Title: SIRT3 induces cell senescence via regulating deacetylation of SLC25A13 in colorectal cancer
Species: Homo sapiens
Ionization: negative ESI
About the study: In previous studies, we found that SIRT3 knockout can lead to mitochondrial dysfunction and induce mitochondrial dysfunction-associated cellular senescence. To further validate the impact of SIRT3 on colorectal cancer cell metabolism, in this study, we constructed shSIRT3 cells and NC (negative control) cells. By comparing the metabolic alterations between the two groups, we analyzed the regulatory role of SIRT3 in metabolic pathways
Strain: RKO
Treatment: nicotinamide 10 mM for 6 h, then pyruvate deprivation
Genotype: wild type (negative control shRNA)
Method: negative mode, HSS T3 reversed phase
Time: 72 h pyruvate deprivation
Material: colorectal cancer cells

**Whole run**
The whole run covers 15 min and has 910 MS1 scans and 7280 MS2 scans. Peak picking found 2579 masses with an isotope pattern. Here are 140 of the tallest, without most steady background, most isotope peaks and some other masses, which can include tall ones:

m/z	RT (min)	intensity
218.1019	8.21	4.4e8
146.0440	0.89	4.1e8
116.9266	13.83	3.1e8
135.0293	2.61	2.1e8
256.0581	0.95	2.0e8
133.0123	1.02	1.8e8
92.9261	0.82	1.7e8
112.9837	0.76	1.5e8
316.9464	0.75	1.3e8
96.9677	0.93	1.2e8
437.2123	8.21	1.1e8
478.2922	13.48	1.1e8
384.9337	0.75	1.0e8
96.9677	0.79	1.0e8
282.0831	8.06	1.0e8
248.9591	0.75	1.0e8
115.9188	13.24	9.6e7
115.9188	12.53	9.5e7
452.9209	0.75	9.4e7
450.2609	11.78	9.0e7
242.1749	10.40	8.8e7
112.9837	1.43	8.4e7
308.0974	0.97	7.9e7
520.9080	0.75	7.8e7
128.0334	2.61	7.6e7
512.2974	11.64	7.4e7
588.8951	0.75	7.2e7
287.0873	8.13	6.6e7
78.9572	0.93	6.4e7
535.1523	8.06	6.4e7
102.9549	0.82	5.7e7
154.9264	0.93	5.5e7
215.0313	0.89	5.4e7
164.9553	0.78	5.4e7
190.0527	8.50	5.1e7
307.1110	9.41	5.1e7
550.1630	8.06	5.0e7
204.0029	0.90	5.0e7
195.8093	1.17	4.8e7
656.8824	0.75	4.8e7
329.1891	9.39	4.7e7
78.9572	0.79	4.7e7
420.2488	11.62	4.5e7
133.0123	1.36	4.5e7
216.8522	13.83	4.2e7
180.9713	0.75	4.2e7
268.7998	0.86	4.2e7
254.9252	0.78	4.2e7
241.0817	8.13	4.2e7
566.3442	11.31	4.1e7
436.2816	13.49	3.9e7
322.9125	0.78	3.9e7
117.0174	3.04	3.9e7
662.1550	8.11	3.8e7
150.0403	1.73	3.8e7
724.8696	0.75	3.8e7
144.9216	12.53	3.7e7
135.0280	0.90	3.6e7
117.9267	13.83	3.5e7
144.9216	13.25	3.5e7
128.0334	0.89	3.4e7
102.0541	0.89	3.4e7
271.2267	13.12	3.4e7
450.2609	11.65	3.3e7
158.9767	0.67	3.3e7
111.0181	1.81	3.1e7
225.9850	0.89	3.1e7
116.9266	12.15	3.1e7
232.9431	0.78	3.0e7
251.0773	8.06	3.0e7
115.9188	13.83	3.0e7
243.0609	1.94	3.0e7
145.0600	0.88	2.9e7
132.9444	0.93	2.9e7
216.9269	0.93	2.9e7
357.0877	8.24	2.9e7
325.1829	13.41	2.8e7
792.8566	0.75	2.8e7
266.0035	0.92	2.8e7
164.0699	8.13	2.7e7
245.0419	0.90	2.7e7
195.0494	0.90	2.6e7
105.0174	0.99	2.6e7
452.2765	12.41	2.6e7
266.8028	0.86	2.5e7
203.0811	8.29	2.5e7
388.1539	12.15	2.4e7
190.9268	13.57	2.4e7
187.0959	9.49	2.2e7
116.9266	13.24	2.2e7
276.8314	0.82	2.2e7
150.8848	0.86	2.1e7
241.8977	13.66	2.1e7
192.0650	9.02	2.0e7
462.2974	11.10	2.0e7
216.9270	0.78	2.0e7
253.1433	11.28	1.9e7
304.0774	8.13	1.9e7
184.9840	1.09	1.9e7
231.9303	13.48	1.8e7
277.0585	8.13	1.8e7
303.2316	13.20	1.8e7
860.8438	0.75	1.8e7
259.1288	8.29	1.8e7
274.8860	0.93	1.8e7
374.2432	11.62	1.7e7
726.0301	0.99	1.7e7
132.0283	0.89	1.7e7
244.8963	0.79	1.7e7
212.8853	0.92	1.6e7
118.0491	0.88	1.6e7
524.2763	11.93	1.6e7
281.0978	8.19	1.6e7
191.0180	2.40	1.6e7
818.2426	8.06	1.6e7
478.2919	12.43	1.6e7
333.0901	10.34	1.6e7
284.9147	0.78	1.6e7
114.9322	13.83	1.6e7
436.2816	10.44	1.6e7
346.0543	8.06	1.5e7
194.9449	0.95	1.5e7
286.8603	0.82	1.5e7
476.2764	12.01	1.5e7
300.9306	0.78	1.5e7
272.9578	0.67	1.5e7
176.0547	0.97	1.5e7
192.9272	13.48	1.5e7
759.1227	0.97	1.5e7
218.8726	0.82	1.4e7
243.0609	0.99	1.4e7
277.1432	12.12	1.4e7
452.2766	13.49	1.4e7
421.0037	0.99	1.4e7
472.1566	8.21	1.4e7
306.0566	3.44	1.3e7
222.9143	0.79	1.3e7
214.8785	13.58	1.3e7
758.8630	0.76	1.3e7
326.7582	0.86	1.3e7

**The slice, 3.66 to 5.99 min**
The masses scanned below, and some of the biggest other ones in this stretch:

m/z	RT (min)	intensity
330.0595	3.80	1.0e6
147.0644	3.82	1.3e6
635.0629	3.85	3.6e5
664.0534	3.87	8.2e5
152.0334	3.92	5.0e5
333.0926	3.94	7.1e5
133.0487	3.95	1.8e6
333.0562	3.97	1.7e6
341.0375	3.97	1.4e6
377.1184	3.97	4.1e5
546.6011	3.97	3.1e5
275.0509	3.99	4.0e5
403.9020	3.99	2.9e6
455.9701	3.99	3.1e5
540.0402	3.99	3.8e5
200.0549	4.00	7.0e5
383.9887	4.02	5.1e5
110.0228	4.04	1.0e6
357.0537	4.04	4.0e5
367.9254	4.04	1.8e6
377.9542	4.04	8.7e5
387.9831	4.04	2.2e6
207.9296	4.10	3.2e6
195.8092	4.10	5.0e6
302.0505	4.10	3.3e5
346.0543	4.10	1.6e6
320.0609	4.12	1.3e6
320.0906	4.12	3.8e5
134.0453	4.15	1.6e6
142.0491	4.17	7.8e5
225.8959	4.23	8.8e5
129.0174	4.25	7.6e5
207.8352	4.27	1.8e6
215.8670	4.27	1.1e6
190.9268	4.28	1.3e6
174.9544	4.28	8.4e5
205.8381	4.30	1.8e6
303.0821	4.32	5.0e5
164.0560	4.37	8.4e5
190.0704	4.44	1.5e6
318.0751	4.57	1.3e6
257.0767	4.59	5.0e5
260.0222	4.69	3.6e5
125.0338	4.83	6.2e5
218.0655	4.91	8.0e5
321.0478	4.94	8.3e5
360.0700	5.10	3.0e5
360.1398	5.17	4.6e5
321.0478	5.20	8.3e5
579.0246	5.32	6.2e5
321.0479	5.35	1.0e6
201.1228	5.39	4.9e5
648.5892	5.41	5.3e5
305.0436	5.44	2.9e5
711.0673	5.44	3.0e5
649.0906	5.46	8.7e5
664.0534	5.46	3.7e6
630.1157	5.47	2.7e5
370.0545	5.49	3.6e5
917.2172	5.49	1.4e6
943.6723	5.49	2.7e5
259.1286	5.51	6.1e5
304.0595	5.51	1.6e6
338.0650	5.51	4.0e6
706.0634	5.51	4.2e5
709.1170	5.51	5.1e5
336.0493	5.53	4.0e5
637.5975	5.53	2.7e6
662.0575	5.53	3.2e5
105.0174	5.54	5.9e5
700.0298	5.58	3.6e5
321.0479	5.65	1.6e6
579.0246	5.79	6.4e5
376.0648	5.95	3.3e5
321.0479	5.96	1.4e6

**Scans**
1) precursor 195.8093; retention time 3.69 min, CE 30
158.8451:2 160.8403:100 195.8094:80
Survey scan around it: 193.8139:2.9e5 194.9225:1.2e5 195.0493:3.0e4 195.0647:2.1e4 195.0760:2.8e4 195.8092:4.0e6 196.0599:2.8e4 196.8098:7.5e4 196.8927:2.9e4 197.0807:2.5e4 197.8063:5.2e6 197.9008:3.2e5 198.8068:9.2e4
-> Reads as inorganic or metal-containing ion. Confidence 0.80.

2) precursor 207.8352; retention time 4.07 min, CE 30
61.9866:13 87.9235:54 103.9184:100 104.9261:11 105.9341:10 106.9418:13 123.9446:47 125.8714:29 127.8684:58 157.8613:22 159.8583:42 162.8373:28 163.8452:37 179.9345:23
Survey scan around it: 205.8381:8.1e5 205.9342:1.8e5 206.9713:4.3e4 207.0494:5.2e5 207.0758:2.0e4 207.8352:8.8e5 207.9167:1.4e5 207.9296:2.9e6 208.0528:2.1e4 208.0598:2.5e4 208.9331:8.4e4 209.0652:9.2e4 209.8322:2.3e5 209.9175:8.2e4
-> Reads as inorganic or metal-containing ion. Confidence 0.80. The spectrum may be mixed.

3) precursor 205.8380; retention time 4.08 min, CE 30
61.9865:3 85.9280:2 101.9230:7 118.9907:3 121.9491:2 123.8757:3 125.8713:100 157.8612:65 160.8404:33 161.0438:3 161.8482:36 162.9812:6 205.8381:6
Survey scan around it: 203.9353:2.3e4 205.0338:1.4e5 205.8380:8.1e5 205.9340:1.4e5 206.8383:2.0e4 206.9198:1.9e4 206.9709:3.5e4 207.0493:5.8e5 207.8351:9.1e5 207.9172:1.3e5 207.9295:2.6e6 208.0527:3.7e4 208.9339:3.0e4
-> Reads as inorganic or metal-containing ion. Confidence 0.80.

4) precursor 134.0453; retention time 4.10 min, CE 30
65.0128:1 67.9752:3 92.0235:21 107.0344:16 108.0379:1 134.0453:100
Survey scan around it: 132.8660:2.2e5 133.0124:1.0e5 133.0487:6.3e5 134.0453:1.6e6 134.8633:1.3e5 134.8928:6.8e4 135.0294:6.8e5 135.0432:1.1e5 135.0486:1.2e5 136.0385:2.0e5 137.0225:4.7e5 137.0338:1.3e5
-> Precursor loses HCN to 107.0344.

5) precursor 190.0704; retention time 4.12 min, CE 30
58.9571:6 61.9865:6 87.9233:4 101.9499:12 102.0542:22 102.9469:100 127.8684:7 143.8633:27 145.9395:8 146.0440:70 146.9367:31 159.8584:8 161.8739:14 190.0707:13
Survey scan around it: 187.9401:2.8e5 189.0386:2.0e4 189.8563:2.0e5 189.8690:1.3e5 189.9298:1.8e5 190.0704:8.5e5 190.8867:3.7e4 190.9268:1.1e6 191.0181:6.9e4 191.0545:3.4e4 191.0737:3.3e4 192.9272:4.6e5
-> Ion formula probably C7H12NO5-. Some main peaks are unassigned, so the spectrum may be mixed.

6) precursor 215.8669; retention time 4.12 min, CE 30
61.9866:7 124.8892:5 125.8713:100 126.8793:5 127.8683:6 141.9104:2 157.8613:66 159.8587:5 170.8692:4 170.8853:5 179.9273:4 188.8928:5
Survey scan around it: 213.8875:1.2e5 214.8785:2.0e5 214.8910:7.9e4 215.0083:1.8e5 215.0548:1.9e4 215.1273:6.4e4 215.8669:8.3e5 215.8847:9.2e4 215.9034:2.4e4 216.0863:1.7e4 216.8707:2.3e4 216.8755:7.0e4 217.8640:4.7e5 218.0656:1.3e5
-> Reads as inorganic or metal-containing ion. Confidence 0.80.

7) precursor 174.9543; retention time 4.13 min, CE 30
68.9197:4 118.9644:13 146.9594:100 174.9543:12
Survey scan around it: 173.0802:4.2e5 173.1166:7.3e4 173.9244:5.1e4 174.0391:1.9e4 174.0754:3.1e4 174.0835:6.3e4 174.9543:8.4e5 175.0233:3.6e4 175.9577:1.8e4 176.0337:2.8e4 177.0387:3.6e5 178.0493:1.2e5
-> Probably not a sample metabolite as such: calcium adduct ion, CaC3H3O6-. Confidence 0.89.

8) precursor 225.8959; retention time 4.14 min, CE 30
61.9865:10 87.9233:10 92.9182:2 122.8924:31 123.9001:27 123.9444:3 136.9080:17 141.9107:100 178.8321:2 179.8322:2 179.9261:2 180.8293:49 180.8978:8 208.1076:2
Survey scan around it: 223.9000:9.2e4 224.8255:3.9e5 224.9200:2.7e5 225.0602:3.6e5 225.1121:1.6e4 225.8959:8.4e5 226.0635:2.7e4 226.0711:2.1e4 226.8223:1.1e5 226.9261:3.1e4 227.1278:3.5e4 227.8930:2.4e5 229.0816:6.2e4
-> Reads as inorganic or metal-containing ion. Confidence 0.80.

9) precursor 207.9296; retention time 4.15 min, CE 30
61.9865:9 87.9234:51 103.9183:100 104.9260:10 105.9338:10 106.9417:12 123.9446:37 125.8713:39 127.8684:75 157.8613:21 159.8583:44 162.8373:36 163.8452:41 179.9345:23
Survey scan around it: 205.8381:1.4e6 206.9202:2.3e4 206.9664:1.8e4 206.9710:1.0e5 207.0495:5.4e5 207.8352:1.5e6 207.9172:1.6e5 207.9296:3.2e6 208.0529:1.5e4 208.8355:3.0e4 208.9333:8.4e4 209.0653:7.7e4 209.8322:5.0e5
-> Reads as inorganic or metal-containing ion. Confidence 0.80.

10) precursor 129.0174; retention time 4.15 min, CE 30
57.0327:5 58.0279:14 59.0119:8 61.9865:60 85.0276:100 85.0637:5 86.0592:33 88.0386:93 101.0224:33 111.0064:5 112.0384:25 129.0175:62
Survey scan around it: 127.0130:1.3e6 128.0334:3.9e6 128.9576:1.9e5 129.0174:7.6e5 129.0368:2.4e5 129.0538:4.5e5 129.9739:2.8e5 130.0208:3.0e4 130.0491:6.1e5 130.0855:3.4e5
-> Precursor loses CO to 101.0224, CO2 to 85.0276. The spectrum may be mixed.

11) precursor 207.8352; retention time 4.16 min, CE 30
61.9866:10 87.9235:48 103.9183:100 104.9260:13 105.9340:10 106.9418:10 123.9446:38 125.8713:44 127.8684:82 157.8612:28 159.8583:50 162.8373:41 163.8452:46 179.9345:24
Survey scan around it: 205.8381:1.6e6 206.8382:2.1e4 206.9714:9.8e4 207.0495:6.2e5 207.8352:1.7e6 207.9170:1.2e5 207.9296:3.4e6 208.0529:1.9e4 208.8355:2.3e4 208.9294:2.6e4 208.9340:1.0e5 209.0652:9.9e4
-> Reads as inorganic or metal-containing ion. Confidence 0.80. The spectrum may be mixed.

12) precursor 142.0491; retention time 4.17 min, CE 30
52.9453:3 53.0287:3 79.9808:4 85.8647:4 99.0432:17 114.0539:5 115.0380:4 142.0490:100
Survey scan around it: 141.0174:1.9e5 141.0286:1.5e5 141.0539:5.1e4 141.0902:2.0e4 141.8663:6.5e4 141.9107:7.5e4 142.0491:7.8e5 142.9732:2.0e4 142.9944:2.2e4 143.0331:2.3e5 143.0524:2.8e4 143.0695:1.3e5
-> Precursor loses HCN to 115.0380, CO to 114.0539, HNCO to 99.0432.

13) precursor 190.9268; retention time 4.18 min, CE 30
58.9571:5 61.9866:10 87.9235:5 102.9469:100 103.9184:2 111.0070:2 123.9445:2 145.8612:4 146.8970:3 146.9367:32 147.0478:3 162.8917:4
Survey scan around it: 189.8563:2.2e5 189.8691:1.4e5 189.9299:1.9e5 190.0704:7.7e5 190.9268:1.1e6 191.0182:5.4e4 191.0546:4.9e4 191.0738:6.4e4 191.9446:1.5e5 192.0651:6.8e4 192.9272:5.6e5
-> Reads as inorganic or metal-containing ion. Confidence 0.80.

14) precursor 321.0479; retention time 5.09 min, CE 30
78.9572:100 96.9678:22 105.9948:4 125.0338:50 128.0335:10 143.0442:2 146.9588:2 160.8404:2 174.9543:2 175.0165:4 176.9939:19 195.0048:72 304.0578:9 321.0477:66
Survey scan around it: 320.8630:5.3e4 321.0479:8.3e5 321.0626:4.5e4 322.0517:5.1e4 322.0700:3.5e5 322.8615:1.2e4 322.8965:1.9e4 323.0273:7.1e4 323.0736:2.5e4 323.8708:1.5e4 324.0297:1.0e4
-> [M-H]-, C10H15N2O8P, Cc1cn(C2CC(O)C(COP(=O)(O)O)O2)c(=O)[nH]c1=O, Thymidine 5'-monophosphate [level 2] A positional isomer or stereoisomer could give the same spectrum. Belongs to Nucleosides, nucleotides, and analogues / Pyrimidine nucleotides.
Assigned peaks:
146.9588: C2N2O4P- (C8H14O4 lost)
174.9543: C3N2O5P- (C7H14O3 lost)
176.9939: C5H6O5P- (C5H8N2O3 lost)
195.0048: C5H8O6P- from *C1CC(O)C(COP(=O)(O)O)O1
321.0477: precursor

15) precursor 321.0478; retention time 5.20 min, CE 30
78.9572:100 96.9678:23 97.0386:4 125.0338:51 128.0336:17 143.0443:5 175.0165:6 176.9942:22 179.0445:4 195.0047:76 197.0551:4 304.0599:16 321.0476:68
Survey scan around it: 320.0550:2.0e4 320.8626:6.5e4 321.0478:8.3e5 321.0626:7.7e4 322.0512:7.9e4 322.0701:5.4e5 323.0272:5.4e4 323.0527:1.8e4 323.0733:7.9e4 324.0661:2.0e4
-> Neutral formula C10H15N2O8P ([M-H]-); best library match Thymidine 5'-monophosphate, SMILES Cc1cn(C2CC(O)C(COP(=O)(O)O)O2)c(=O)[nH]c1=O. Compound class: Nucleosides, nucleotides, and analogues > Pyrimidine nucleotides.
Assigned peaks:
176.9942: C5H6O5P- (C5H8N2O3 lost)
195.0047: C5H8O6P- from *C1CC(O)C(COP(=O)(O)O)O1
321.0476: precursor

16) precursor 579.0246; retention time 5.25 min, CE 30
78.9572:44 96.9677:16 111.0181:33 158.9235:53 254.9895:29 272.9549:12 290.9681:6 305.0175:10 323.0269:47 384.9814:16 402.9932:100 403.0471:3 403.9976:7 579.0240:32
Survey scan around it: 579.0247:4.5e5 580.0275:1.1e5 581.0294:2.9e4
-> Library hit: Uridine 5'-diphosphoglucuronic acid; C15H22N2O18P2; [M-H]-; O=C(O)C1OC(OP(=O)(O)OP(=O)(O)OCC2OC(n3ccc(=O)[nH]c3=O)C(O)C2O)C(O)C(O)C1O. Isomers are not excluded. (Nucleosides, nucleotides, and analogues > Pyrimidine nucleotides).
Assigned peaks:
254.9895: C6H8O9P-
272.9549: C5H7O9P2-
305.0175: C7H15O9P2-
323.0269: C9H12N2O9P-
384.9814: C9H11N2O11P2- (C6H10O7 lost)
402.9932: C9H13N2O12P2- (C6H8O6 lost)
579.0240: precursor

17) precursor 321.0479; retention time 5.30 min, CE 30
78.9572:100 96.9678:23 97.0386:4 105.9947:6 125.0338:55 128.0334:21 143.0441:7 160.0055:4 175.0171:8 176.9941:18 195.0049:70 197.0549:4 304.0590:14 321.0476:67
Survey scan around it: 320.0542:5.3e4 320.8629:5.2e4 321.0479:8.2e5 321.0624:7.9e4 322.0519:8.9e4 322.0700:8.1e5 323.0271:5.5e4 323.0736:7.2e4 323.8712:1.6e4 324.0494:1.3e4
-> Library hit: Thymidine 5'-monophosphate; C10H15N2O8P; [M-H]-; Cc1cn(C2CC(O)C(COP(=O)(O)O)O2)c(=O)[nH]c1=O. Isomers are not excluded. Belongs to Nucleosides, nucleotides, and analogues > Pyrimidine nucleotides.
Assigned peaks:
176.9941: C5H6O5P- (C5H8N2O3 lost)
195.0049: C5H8O6P- from *C1CC(O)C(COP(=O)(O)O)O1
321.0476: precursor

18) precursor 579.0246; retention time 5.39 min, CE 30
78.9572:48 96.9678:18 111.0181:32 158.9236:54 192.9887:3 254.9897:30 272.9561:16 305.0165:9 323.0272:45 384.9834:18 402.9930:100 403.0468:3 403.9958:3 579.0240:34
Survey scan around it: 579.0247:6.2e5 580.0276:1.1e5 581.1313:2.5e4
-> Neutral formula C15H22N2O18P2 ([M-H]-); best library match Uridine 5'-diphosphoglucuronic acid, SMILES O=C(O)C1OC(OP(=O)(O)OP(=O)(O)OCC2OC(n3ccc(=O)[nH]c3=O)C(O)C2O)C(O)C(O)C1O. No standard was run, so an isomer is possible. Compound class: Nucleosides, nucleotides, and analogues > Pyrimidine nucleotides.
Assigned peaks:
192.9887: C5H6O6P-
254.9897: C6H8O9P-
305.0165: C9H10N2O8P-
402.9930: C9H13N2O12P2- (C6H8O6 lost)
579.0240: precursor

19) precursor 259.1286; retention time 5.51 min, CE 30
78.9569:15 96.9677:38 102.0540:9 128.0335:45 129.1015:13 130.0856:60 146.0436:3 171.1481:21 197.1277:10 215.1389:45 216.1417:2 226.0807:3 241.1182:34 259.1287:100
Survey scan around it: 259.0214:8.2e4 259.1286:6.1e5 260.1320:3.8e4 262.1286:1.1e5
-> Ion formula probably C11H19N2O5-. This spectrum alone may not be enough to confirm it. Confidence 0.61.
Chance of each structure for C11H20N2O5 [M-H]-:
Glu-Leu, CC(C)CC(NC(=O)C(N)CCC(=O)O)C(=O)O (12%)
glutamylisoleucine, CCC(C)C(NC(=O)C(N)CCC(=O)O)C(=O)O (6%)
other (82%)
Assigned peaks:
130.0856: C6H12NO2- (C5H7NO3 lost)
197.1277: C10H17N2O2- (CH2O3 lost)
215.1389: C10H19N2O3- (CO2 lost)
241.1182: C11H17N2O4- (H2O lost)
259.1287: precursor

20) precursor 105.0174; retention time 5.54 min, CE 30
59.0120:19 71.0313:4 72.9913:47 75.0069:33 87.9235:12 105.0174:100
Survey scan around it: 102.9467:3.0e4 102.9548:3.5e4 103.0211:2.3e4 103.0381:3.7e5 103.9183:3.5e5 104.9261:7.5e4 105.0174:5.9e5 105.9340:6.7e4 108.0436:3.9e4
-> Precursor loses CH2O to 75.0069, CH4O to 72.9913, CH2O2 to 59.0120.

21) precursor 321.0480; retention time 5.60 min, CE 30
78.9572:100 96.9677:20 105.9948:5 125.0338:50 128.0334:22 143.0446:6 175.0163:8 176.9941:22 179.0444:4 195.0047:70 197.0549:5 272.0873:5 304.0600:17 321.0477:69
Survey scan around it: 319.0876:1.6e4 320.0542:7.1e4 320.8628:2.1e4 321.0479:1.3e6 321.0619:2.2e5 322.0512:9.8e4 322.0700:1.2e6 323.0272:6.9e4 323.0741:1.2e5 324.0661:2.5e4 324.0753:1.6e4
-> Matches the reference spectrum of Thymidine 5'-monophosphate. Formula C10H15N2O8P, ion [M-H]-, structure n1(C2CC(O)C(COP(=O)(O)O)O2)cc(C)c(=O)[nH]c1=O. Regioisomers cannot be ruled out by MS2. Compound class: Pyrimidine nucleotides.
Assigned peaks:
176.9941: C5H6O5P- (C5H8N2O3 lost)
195.0047: C5H8O6P- from *C1CC(O)C(COP(=O)(O)O)O1
321.0477: precursor

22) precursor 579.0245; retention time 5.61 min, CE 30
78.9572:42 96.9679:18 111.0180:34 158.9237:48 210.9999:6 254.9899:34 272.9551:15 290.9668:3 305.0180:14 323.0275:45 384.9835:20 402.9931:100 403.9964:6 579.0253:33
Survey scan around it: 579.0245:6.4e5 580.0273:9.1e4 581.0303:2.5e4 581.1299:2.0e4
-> Uridine 5'-diphosphoglucuronic acid, C15H22N2O18P2, [M-H]-, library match (level 2). SMILES O=C(O)C1OC(OP(=O)(O)OP(=O)(O)OCC2OC(n3ccc(=O)[nH]c3=O)C(O)C2O)C(O)C(O)C1O Regioisomers cannot be ruled out by MS2. Class: Pyrimidine nucleotides.
Assigned peaks:
210.9999: C5H8O7P-
254.9899: C6H8O9P-
272.9551: C5H7O9P2-
290.9668: C5H9O10P2-
305.0180: C7H15O9P2-
402.9931: C9H13N2O12P2- (C6H8O6 lost)
579.0253: precursor

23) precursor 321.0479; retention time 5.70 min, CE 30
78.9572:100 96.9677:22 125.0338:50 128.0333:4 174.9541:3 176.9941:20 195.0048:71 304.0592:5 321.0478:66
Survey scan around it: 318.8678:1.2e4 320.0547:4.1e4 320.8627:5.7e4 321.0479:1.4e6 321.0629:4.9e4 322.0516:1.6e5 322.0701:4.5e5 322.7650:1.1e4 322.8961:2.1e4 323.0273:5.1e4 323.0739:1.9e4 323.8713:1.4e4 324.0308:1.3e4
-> Level 2: Thymidine 5'-monophosphate | C10H15N2O8P | [M-H]- | P(=O)(O)(O)OCC1OC(n2cc(C)c(=O)[nH]c2=O)CC1O Regioisomers cannot be ruled out by MS2. Compound class: Nucleosides, nucleotides, and analogues / Pyrimidine nucleotides.
Assigned peaks:
176.9941: C5H6O5P- (C5H8N2O3 lost)
195.0048: C5H8O6P- from *C1CC(O)C(COP(=O)(O)O)O1
321.0478: precursor

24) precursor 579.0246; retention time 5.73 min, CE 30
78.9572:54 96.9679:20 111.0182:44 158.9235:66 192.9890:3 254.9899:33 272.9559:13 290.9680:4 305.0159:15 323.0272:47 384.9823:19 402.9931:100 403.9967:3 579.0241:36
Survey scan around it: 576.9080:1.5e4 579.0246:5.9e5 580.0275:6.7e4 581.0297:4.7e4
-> Putatively Uridine 5'-diphosphoglucuronic acid (C15H22N2O18P2, [M-H]-): O=C(O)C1OC(OP(=O)(O)OP(=O)(O)OCC2OC(n3ccc(=O)[nH]c3=O)C(O)C2O)C(O)C(O)C1O A positional isomer or stereoisomer could give the same spectrum. Belongs to Nucleosides, nucleotides, and analogues / Pyrimidine nucleotides.
Assigned peaks:
192.9890: C5H6O6P-
254.9899: C6H8O9P-
305.0159: C9H10N2O8P-
402.9931: C9H13N2O12P2- (C6H8O6 lost)
579.0241: precursor

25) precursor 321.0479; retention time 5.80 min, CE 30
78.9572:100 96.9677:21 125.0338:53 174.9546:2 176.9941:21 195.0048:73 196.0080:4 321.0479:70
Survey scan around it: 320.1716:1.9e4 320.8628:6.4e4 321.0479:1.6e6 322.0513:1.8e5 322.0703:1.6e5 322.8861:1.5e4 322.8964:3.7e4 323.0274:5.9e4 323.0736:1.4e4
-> Putatively Thymidine 5'-monophosphate (C10H15N2O8P, [M-H]-): Cc1cn(C2CC(O)C(COP(=O)(O)O)O2)c(=O)[nH]c1=O Stereochemistry is not determined. Class: Nucleosides, nucleotides, and analogues > Pyrimidine nucleotides.
Assigned peaks:
176.9941: C5H6O5P- (C5H8N2O3 lost)
195.0048: C5H8O6P- from *C1CC(O)C(COP(=O)(O)O)O1
321.0479: precursor

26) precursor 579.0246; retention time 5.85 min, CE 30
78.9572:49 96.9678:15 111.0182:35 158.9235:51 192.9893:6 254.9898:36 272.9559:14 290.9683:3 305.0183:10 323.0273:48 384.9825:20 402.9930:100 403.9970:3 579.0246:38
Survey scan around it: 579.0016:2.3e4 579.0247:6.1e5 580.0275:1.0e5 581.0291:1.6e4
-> Putatively Uridine 5'-diphosphoglucuronic acid (C15H22N2O18P2, [M-H]-): O=C(O)C1OC(OP(=O)(O)OP(=O)(O)OCC2OC(n3ccc(=O)[nH]c3=O)C(O)C2O)C(O)C(O)C1O Isomers are not excluded. Compound class: Nucleosides, nucleotides, and analogues / Pyrimidine nucleotides.
Assigned peaks:
192.9893: C5H6O6P-
254.9898: C6H8O9P-
305.0183: C7H15O9P2-
402.9930: C9H13N2O12P2- (C6H8O6 lost)
579.0246: precursor

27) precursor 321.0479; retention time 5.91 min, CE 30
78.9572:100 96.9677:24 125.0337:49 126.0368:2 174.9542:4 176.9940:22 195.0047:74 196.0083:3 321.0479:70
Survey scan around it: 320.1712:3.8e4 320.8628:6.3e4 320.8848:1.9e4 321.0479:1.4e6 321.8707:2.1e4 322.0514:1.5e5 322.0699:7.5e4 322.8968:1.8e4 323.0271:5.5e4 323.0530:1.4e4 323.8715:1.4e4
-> [M-H]- of Thymidine 5'-monophosphate (C10H15N2O8P); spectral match. O=c1[nH]c(=O)n(C2CC(O)C(COP(=O)(O)O)O2)cc1C Regioisomers cannot be ruled out by MS2. Class: Pyrimidine nucleotides.
Assigned peaks:
174.9542: C3N2O5P- (C7H14O3 lost)
176.9940: C5H6O5P- (C5H8N2O3 lost)
195.0047: C5H8O6P- from *C1CC(O)C(COP(=O)(O)O)O1
321.0479: precursor

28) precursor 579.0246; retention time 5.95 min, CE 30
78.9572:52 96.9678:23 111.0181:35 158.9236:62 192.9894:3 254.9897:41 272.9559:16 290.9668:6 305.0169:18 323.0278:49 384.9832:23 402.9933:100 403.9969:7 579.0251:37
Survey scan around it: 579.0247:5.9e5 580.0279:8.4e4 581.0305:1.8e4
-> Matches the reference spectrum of Uridine 5'-diphosphoglucuronic acid. Formula C15H22N2O18P2, ion [M-H]-, structure O=c1[nH]c(=O)ccn1C1OC(COP(=O)(O)OP(=O)(O)OC2OC(C(=O)O)C(O)C(O)C2O)C(O)C1O. A positional isomer or stereoisomer could give the same spectrum. Class: Pyrimidine nucleotides.
Assigned peaks:
192.9894: C5H6O6P-
254.9897: C6H8O9P-
290.9668: C5H9O10P2-
323.0278: C7H17O10P2-
402.9933: C9H13N2O12P2- (C6H8O6 lost)
579.0251: precursor

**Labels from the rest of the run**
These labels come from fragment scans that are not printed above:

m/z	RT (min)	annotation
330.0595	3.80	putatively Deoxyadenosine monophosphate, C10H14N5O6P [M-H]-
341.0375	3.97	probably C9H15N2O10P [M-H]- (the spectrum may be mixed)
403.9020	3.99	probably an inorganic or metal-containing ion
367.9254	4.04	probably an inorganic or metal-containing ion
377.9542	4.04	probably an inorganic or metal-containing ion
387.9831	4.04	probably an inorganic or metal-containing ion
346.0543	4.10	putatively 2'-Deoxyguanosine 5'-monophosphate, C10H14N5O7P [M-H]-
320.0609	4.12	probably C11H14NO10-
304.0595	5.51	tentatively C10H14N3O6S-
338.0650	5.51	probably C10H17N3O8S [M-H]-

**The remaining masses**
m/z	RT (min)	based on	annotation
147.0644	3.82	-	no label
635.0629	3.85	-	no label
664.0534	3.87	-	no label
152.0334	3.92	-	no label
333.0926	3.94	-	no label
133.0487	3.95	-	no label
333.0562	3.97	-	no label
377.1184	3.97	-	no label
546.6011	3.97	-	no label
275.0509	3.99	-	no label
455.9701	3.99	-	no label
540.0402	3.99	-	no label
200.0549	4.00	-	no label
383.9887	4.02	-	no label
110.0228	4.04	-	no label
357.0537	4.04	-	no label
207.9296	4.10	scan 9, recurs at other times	probably an inorganic or metal-containing ion (perhaps background, or a peak's tail)
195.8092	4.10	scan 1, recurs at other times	probably an inorganic or metal-containing ion (perhaps background, or a peak's tail)
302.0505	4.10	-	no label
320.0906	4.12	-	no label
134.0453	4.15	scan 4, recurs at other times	no label (perhaps background, or a peak's tail)
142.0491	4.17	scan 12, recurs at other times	no label (perhaps background, or a peak's tail)
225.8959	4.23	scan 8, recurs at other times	probably an inorganic or metal-containing ion (perhaps background, or a peak's tail)
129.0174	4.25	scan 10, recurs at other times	no label (perhaps background, or a peak's tail)
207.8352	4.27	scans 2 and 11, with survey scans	probably an isotope peak of 205.8381
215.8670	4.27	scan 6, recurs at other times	probably an inorganic or metal-containing ion (perhaps background, or a peak's tail)
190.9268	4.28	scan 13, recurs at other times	probably an inorganic or metal-containing ion (perhaps background, or a peak's tail)
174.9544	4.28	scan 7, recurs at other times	probably a calcium adduct ion (perhaps background, or a peak's tail)
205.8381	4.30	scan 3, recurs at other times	probably an inorganic or metal-containing ion (perhaps background, or a peak's tail)
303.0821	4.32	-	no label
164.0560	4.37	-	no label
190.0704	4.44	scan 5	tentatively C7H12NO5- (the spectrum may be mixed)
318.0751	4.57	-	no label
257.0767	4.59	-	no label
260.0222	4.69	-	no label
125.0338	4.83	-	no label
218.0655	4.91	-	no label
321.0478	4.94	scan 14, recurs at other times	putatively Thymidine 5'-monophosphate, C10H15N2O8P [M-H]- (perhaps background, or a peak's tail)
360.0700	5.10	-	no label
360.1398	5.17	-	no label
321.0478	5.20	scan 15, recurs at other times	putatively Thymidine 5'-monophosphate, C10H15N2O8P [M-H]- (perhaps background, or a peak's tail)
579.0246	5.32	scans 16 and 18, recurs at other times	putatively Uridine 5'-diphosphoglucuronic acid or an isomer, C15H22N2O18P2 [M-H]- (perhaps background, or a peak's tail)
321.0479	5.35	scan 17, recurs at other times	putatively Thymidine 5'-monophosphate, C10H15N2O8P [M-H]- (perhaps background, or a peak's tail)
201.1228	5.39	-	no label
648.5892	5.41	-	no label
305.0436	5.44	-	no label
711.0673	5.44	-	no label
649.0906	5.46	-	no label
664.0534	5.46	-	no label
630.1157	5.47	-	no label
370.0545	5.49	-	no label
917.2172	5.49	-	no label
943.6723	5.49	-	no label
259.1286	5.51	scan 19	tentatively C11H19N2O5-
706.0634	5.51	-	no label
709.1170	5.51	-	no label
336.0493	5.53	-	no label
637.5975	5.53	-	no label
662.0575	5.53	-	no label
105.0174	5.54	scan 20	no label
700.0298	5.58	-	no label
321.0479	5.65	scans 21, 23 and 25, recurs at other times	putatively Thymidine 5'-monophosphate, C10H15N2O8P [M-H]- (perhaps background, or a peak's tail)
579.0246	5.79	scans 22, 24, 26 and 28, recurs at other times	putatively Uridine 5'-diphosphoglucuronic acid or an isomer, C15H22N2O18P2 [M-H]- (perhaps background, or a peak's tail)
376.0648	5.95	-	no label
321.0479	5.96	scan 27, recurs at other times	putatively Thymidine 5'-monophosphate, C10H15N2O8P [M-H]- (perhaps background, or a peak's tail)